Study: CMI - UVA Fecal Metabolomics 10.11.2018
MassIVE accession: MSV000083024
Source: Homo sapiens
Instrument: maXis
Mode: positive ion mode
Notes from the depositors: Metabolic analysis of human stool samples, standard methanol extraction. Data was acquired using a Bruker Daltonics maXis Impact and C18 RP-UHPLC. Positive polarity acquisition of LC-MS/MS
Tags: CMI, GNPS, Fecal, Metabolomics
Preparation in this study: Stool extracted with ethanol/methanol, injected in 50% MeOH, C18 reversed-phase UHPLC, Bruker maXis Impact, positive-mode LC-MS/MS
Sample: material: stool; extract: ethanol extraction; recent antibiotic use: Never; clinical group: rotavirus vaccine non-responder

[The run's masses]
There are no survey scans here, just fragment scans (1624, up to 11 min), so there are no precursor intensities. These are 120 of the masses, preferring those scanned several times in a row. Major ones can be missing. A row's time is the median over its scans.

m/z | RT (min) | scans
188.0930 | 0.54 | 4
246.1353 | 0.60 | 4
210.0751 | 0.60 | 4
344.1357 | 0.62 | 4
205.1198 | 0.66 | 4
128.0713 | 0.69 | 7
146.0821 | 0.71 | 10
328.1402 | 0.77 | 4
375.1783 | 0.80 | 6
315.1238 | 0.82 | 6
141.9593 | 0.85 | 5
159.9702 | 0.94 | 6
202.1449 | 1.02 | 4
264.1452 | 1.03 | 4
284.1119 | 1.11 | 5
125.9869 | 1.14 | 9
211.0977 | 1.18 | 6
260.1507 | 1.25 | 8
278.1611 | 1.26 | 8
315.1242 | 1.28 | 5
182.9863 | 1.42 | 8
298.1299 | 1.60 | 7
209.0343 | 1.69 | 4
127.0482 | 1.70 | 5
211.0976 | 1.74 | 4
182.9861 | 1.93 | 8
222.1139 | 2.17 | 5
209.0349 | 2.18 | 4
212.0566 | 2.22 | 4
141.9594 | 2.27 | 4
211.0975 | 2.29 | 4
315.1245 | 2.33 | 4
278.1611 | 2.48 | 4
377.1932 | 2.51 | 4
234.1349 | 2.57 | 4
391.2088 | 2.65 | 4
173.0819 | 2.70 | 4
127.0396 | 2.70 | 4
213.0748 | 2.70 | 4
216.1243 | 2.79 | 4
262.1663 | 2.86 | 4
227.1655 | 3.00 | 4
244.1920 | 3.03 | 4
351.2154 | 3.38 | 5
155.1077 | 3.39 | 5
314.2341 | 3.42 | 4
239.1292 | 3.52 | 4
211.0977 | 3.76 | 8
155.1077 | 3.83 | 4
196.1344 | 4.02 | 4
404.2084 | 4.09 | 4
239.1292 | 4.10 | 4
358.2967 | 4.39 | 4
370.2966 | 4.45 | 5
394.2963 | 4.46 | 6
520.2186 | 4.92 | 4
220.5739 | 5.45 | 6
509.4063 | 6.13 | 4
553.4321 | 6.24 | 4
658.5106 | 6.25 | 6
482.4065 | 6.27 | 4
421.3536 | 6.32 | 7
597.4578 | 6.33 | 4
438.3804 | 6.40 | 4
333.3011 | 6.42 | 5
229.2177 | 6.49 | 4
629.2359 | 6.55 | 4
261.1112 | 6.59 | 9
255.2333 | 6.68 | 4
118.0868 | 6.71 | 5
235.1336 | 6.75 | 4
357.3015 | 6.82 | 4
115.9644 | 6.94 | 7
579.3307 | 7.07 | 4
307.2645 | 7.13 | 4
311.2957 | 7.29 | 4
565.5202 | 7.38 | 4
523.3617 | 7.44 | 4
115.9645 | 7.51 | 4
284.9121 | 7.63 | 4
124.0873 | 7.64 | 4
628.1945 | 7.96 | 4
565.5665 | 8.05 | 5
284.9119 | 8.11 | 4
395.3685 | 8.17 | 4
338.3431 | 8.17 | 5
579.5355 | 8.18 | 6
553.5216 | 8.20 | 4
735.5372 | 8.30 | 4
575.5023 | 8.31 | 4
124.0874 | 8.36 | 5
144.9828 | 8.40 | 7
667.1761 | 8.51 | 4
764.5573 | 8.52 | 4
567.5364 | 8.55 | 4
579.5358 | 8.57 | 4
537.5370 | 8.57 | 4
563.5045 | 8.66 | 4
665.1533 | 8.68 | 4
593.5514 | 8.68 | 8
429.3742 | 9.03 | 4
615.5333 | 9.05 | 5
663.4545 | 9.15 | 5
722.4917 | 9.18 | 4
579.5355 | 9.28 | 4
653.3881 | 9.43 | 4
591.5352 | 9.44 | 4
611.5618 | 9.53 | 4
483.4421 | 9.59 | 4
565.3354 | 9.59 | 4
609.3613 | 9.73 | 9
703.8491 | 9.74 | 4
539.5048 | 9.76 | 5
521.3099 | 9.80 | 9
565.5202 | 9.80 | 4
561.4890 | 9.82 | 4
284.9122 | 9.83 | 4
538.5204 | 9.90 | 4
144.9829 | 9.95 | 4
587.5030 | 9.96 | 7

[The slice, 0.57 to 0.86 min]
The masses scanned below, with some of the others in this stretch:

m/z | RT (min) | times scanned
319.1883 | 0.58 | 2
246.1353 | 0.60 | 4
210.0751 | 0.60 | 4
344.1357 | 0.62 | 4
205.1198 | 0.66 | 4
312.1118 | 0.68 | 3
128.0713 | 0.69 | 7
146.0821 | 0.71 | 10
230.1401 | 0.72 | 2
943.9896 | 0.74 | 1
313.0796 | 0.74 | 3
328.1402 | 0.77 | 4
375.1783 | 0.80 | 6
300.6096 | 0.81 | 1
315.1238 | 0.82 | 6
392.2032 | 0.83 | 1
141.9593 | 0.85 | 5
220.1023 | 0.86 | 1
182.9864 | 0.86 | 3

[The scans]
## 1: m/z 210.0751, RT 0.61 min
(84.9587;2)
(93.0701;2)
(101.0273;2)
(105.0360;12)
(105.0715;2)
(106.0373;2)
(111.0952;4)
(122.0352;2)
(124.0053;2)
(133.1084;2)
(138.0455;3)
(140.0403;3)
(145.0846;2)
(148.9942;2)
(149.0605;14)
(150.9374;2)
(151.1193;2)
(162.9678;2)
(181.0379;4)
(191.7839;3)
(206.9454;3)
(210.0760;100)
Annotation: Best ion formula, uncertain: C8H13NNaO4+. Another ion of the same compound would help confirm this.

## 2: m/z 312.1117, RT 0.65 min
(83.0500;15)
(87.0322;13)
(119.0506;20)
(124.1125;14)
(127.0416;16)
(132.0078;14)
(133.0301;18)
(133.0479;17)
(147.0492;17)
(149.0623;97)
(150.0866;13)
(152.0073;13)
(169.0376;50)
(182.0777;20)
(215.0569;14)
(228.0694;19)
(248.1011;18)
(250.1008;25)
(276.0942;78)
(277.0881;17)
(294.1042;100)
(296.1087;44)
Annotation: Small ions: 124.1125 C8H14N+, 83.0500 C5H7O+. No confident formula. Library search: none.

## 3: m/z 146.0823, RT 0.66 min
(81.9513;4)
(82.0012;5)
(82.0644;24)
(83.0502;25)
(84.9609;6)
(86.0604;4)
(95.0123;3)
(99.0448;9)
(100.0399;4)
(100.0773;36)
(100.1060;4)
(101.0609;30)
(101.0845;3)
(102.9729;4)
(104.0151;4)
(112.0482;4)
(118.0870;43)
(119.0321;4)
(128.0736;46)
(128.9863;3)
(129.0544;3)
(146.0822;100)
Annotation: The ion is C6H12NO3+. This scan alone may not settle the call.

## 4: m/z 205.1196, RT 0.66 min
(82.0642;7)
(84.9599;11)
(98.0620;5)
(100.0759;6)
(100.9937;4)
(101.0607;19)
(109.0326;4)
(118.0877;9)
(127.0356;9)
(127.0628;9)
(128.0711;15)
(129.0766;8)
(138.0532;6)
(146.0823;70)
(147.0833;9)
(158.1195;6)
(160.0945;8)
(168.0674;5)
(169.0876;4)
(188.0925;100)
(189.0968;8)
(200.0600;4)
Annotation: Best ion formula, uncertain: C8H17N2O4+. Another ion of the same compound would help confirm this.
Peaks: m/z 100.0759 C5H10NO+; m/z 101.0607 C5H9O2+; m/z 118.0877 C5H12NO2+ loss of C3H5NO2; m/z 128.0711 C6H10NO2+ loss of C2H7NO2; m/z 146.0823 C6H12NO3+ loss of C2H5NO; m/z 188.0925 C8H14NO4+ loss of NH3

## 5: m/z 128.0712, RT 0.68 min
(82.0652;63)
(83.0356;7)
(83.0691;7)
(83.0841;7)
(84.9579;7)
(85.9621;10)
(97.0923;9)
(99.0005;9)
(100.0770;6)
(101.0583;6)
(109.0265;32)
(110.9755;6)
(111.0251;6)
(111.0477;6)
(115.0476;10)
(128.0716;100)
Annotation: The ion is C6H10NO2+.

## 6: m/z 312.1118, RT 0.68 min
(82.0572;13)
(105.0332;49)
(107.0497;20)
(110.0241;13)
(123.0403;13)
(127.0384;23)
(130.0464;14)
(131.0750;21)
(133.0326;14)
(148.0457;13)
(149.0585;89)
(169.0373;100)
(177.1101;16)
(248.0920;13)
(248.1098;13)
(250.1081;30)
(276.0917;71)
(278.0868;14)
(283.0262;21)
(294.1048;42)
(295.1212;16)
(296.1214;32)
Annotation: Losses from the precursor: 2 H2O to 276.0917. Small ions: 110.0241 C5H4NO2+, 107.0497 C7H7O+. Candidate ion formulas, none certain: C13H19N3O4P+, score 0.11. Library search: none.

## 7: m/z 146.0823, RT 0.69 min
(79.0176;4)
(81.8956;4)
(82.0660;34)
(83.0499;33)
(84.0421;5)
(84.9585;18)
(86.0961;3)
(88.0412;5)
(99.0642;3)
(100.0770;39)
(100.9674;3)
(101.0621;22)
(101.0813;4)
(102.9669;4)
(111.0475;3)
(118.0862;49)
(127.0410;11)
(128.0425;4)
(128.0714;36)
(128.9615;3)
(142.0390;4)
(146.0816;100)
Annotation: Likely formula C6H11NO3 ([M+H]+, ion C6H12NO3+). This scan alone may not settle the call.
Peaks: m/z 79.0176 C5H3O+; m/z 82.0660 C5H8N+ loss of CH2O2 + H2O; m/z 83.0499 C5H7O+ loss of CH5NO2; m/z 100.0770 C5H10NO+ loss of CH2O2; m/z 118.0862 C5H12NO2+ loss of CO; m/z 128.0714 C6H10NO2+ loss of H2O; m/z 146.0816 precursor

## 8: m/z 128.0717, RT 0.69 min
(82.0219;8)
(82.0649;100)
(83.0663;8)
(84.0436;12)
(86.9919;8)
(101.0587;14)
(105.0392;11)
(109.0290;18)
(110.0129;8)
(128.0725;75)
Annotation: Appears at about the same time as scan 7, and together they fit one molecule, C6H11NO3, as [M+H]+ there and [M+H-H2O]+ here. The ion is then C6H10NO2+.
Peaks: m/z 82.0649 C5H8N+ loss of CH2O2; m/z 128.0725 precursor
Structure candidates for C6H9NO2 [M+H]+, most likely first: 4-Methylene-proline, C=C1CNC(C(=O)O)C1 4%; 2,3,4,5-tetrahydropyridine-2-carboxylic acid, O=C(O)C1CCCC=N1 4%; 5-methyl-2,3-dihydro-1H-pyrrole-2-carboxylic acid, CC1=CCC(C(=O)O)N1 3%; none of these 89%

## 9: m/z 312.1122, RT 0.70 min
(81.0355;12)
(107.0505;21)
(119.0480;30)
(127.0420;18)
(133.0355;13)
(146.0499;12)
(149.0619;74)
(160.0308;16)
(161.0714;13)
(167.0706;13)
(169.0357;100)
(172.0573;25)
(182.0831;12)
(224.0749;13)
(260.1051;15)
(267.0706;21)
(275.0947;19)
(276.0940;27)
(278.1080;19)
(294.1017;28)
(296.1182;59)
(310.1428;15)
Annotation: Losses from the precursor: H2O to 294.1017. No confident formula. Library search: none.

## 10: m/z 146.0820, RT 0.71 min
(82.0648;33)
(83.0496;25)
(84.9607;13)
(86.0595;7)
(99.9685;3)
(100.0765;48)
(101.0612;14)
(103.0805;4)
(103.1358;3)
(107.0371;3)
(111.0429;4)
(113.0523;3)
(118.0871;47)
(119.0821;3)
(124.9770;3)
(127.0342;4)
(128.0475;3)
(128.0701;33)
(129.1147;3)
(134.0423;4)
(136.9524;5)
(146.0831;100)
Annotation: Likely formula C6H11NO3 ([M+H]+, ion C6H12NO3+). This scan alone may not settle the call.
Peaks: m/z 82.0648 C5H8N+ loss of CH2O2 + H2O; m/z 83.0496 C5H7O+ loss of CH5NO2; m/z 86.0595 C4H8NO+ loss of C2H4O2; m/z 100.0765 C5H10NO+ loss of CH2O2; m/z 118.0871 C5H12NO2+ loss of CO; m/z 146.0831 precursor

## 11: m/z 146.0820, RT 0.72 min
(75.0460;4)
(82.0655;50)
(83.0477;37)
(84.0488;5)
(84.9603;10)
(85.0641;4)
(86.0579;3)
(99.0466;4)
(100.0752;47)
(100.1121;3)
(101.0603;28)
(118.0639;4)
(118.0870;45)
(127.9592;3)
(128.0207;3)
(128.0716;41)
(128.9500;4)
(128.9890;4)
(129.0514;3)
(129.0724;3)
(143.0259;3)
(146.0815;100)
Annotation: Likely formula C6H11NO3 ([M+H]+, ion C6H12NO3+). This scan alone may not settle the call.
Peaks: m/z 82.0655 C5H8N+ loss of CH2O2 + H2O; m/z 100.0752 C5H10NO+ loss of CH2O2; m/z 101.0603 C5H9O2+ loss of CH3NO; m/z 118.0870 C5H12NO2+ loss of CO; m/z 128.0716 C6H10NO2+ loss of H2O; m/z 146.0815 precursor

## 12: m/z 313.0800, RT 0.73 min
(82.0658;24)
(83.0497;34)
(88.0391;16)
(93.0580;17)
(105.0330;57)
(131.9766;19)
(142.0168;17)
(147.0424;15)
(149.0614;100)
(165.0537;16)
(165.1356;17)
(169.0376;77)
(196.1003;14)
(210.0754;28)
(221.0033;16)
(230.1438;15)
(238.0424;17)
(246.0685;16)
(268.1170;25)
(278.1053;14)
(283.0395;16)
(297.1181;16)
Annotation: Small ions: 88.0391 C3H6NO2+, 83.0497 C5H7O+, 82.0658 C5H8N+. No confident formula. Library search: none.

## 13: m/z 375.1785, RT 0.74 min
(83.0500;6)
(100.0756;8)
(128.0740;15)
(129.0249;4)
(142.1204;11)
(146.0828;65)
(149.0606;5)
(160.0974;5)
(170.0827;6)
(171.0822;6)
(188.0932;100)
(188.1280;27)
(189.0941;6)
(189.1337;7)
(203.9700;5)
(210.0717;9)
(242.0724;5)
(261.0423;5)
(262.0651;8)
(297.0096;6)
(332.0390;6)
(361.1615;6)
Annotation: Best ion formula, uncertain: C16H27N2O8+.
Peaks: m/z 83.0500 C5H7O+; m/z 100.0756 C5H10NO+; m/z 146.0828 C6H12NO3+; m/z 149.0606 C9H9O2+; m/z 160.0974 C7H14NO3+; m/z 170.0827 C8H12NO3+; m/z 171.0822 C12H11O+; m/z 188.0932 C8H14NO4+; m/z 188.1280 C9H18NO3+; m/z 361.1615 C15H25N2O8+ loss of CH2

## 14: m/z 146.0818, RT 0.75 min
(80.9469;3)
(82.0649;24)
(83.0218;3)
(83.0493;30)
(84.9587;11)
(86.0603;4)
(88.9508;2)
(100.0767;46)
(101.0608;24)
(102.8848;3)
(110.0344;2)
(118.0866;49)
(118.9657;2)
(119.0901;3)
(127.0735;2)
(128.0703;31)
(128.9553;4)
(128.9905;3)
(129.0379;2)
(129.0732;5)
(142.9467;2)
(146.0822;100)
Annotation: Likely formula C6H11NO3 ([M+H]+, ion C6H12NO3+).
Peaks: m/z 82.0649 C5H8N+ loss of CH2O2 + H2O; m/z 83.0493 C5H7O+ loss of CH5NO2; m/z 86.0603 C4H8NO+ loss of C2H4O2; m/z 100.0767 C5H10NO+ loss of CH2O2; m/z 101.0608 C5H9O2+ loss of CH3NO; m/z 118.0866 C5H12NO2+ loss of CO; m/z 128.0703 C6H10NO2+ loss of H2O; m/z 146.0822 precursor

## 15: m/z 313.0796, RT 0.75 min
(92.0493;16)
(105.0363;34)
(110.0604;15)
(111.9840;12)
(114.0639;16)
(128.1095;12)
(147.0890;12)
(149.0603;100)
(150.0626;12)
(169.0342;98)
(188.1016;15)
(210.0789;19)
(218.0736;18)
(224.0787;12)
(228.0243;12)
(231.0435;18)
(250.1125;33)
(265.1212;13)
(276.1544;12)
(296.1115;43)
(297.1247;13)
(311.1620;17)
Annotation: Small ions: 92.0493 C6H6N+. No confident formula. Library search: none.

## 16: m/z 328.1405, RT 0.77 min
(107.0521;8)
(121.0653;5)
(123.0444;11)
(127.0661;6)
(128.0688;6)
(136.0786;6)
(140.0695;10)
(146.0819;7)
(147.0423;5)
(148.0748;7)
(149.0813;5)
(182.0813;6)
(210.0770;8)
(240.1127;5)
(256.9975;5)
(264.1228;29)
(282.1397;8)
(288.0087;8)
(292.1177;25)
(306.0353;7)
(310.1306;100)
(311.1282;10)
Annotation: Likely formula C15H21NO7 ([M+H]+, ion C15H22NO7+).
Peaks: m/z 121.0653 C8H9O+; m/z 123.0444 C7H7O2+; m/z 146.0819 C6H12NO3+; m/z 149.0813 C6H13O4+; m/z 182.0813 C9H12NO3+; m/z 210.0770 C10H12NO4+; m/z 310.1306 C15H20NO6+ loss of H2O

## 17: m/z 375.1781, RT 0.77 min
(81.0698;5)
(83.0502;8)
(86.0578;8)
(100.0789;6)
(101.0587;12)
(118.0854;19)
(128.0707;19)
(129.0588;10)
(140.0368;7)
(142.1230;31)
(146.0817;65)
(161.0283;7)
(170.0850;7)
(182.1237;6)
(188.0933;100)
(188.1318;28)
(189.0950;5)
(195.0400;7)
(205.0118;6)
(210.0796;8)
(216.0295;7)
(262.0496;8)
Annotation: Best ion formula, uncertain: C16H27N2O8+.
Peaks: m/z 81.0698 C6H9+; m/z 83.0502 C5H7O+; m/z 128.0707 C6H10NO2+; m/z 129.0588 C9H7N+•; m/z 142.1230 C8H16NO+; m/z 146.0817 C6H12NO3+; m/z 188.0933 C8H14NO4+; m/z 188.1318 C12H16N2+•; m/z 195.0400 C8H7N2O4+

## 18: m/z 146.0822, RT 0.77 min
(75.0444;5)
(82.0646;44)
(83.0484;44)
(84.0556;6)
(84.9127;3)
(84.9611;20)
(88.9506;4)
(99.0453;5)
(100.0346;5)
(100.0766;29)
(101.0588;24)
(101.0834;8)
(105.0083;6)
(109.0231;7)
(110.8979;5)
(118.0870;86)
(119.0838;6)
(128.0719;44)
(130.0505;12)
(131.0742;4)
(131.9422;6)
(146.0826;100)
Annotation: Likely formula C6H11NO3 ([M+H]+, ion C6H12NO3+). This scan alone may not settle the call.
Peaks: m/z 75.0444 C3H7O2+ loss of C3H5NO; m/z 82.0646 C5H8N+ loss of CH2O2 + H2O; m/z 99.0453 C5H7O2+ loss of CH5NO; m/z 100.0766 C5H10NO+ loss of CH2O2; m/z 118.0870 C5H12NO2+ loss of CO; m/z 128.0719 C6H10NO2+ loss of H2O; m/z 130.0505 C5H8NO3+ loss of CH4; m/z 146.0826 precursor

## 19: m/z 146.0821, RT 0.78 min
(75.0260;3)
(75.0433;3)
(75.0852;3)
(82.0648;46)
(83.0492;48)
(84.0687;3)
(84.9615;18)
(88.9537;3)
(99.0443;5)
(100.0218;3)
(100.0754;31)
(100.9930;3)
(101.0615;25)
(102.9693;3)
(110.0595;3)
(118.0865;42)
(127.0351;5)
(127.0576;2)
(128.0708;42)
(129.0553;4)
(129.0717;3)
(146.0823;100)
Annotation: Likely formula C6H11NO3 ([M+H]+, ion C6H12NO3+).
Peaks: m/z 82.0648 C5H8N+ loss of CH2O2 + H2O; m/z 83.0492 C5H7O+ loss of CH5NO2; m/z 99.0443 C5H7O2+ loss of CH5NO; m/z 100.0754 C5H10NO+ loss of CH2O2; m/z 118.0865 C5H12NO2+ loss of CO; m/z 128.0708 C6H10NO2+ loss of H2O; m/z 129.0553 C6H9O3+ loss of NH3; m/z 146.0823 precursor

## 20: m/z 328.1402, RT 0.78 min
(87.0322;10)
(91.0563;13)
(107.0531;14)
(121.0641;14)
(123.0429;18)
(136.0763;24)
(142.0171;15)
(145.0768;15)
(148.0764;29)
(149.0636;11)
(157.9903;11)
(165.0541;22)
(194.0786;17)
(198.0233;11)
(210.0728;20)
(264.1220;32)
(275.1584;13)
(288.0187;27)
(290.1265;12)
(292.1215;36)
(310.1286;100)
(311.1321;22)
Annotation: The ion is C15H22NO7+.

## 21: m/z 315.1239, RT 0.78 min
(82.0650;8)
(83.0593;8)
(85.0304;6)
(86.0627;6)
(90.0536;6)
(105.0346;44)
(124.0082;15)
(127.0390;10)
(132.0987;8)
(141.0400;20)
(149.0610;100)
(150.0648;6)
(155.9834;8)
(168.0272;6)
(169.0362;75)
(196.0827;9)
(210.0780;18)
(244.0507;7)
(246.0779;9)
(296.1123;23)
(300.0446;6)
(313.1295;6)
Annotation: [M+H]+ of C18H18O5; a weak lead is Diethylene glycol dibenzoate, O=C(OCCOCCOC(=O)c1ccccc1)c1ccccc1 or something close to it. Some main peaks are unassigned, so the spectrum may be mixed.

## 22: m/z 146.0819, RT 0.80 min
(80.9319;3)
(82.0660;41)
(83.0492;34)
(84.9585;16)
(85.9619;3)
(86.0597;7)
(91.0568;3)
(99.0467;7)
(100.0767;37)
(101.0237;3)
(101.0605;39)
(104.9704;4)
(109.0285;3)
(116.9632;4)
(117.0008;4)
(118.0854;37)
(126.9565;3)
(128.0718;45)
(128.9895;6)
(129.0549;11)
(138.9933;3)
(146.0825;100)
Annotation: Likely formula C6H11NO3 ([M+H]+, ion C6H12NO3+).
Peaks: m/z 82.0660 C5H8N+ loss of CH2O2 + H2O; m/z 83.0492 C5H7O+ loss of CH5NO2; m/z 86.0597 C4H8NO+ loss of C2H4O2; m/z 100.0767 C5H10NO+ loss of CH2O2; m/z 101.0237 C4H5O3+ loss of C2H7N; m/z 101.0605 C5H9O2+ loss of CH3NO; m/z 128.0718 C6H10NO2+ loss of H2O; m/z 129.0549 C6H9O3+ loss of NH3; m/z 146.0825 precursor

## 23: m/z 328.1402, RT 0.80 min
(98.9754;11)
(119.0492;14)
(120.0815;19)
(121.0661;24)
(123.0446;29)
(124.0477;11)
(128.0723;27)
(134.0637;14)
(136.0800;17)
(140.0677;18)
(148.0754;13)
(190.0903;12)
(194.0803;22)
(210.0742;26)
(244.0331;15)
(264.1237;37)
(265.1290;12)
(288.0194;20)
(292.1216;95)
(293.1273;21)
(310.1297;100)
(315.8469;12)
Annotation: The ion is C15H22NO7+.

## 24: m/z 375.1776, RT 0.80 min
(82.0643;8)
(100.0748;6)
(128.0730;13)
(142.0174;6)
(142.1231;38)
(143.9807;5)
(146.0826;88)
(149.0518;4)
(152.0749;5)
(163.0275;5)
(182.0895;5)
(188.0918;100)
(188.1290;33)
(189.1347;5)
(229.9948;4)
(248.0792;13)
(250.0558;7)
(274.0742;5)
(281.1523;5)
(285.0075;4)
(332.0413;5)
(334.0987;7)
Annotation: Best ion formula, uncertain: C16H27N2O8+.
Peaks: m/z 142.1231 C8H16NO+; m/z 146.0826 C6H12NO3+; m/z 188.0918 C8H14NO4+; m/z 188.1290 C9H18NO3+; m/z 250.0558 C8H12NO8+; m/z 281.1523 C14H21N2O4+ loss of C2H6O4

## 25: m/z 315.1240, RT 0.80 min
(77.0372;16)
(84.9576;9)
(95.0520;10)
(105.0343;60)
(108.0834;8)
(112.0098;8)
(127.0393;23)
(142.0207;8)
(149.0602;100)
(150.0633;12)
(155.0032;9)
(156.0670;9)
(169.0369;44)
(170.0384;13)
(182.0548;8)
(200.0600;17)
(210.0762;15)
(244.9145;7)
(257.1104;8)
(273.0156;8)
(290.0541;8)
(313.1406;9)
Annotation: Likely Diethylene glycol dibenzoate, O=C(OCCOCCOC(=O)c1ccccc1)c1ccccc1 or a close isomer (C18H18O5, [M+H]+). Class: Benzene and substituted derivatives.
Peaks: m/z 105.0343 C7H5O+; m/z 127.0393 C6H7O3+; m/z 149.0602 C9H9O2+
Structure candidates for C18H18O5 [M+H]+, most likely first: Diethylene glycol dibenzoate, O=C(OCCOCCOC(=O)c1ccccc1)c1ccccc1 43%; 2-[2-(2-benzoyloxyethoxy)ethyl]benzoic acid, O=C(OCCOCCc1ccccc1C(=O)O)c1ccccc1 5%; none of these 52%

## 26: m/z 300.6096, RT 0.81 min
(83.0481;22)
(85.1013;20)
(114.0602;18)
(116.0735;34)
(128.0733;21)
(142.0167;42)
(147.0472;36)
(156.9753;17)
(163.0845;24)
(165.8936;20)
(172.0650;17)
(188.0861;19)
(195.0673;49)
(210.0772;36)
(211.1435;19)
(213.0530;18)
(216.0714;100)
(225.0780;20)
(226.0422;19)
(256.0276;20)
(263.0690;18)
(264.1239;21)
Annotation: Small ions: 85.1013 C6H13+. No confident formula. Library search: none.

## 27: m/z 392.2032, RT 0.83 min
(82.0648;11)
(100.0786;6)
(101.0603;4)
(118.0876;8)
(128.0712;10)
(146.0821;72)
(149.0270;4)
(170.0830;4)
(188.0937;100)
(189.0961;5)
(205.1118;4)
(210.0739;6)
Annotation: Small ions: 146.0821 C6H12NO3+, 128.0712 C6H10NO2+, 118.0876 C5H12NO2+, 82.0648 C5H8N+. No confident formula. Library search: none.

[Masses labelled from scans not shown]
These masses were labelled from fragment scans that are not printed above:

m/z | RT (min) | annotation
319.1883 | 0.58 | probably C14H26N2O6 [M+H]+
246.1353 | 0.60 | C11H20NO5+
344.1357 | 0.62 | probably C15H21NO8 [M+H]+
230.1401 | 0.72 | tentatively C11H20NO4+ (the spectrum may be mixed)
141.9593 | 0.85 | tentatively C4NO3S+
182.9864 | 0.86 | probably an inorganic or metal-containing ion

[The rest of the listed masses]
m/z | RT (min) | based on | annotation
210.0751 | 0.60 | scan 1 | tentatively C8H13NNaO4+
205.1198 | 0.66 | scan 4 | tentatively C8H17N2O4+
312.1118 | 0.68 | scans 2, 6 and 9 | unassigned
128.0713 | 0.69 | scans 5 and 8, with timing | probably [M+H-H2O]+ of the molecule that gives 146.0821 (C6H11NO3)
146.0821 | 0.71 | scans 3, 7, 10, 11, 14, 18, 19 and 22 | probably C6H11NO3 [M+H]+
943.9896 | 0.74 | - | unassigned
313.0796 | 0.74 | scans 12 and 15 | unassigned
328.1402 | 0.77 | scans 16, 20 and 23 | probably C15H21NO7 [M+H]+
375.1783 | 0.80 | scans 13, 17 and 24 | tentatively C16H27N2O8+
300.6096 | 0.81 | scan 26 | unassigned
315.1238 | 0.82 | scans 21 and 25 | likely Diethylene glycol dibenzoate or an isomer, C18H18O5 [M+H]+, usually a lab contaminant
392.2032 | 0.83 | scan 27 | unassigned
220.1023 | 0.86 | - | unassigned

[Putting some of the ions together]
- At 0.71 min, 2 masses probably come from one molecule, C6H11NO3: 146.0821 [M+H]+ and 128.0713 [M+H-H2O]+.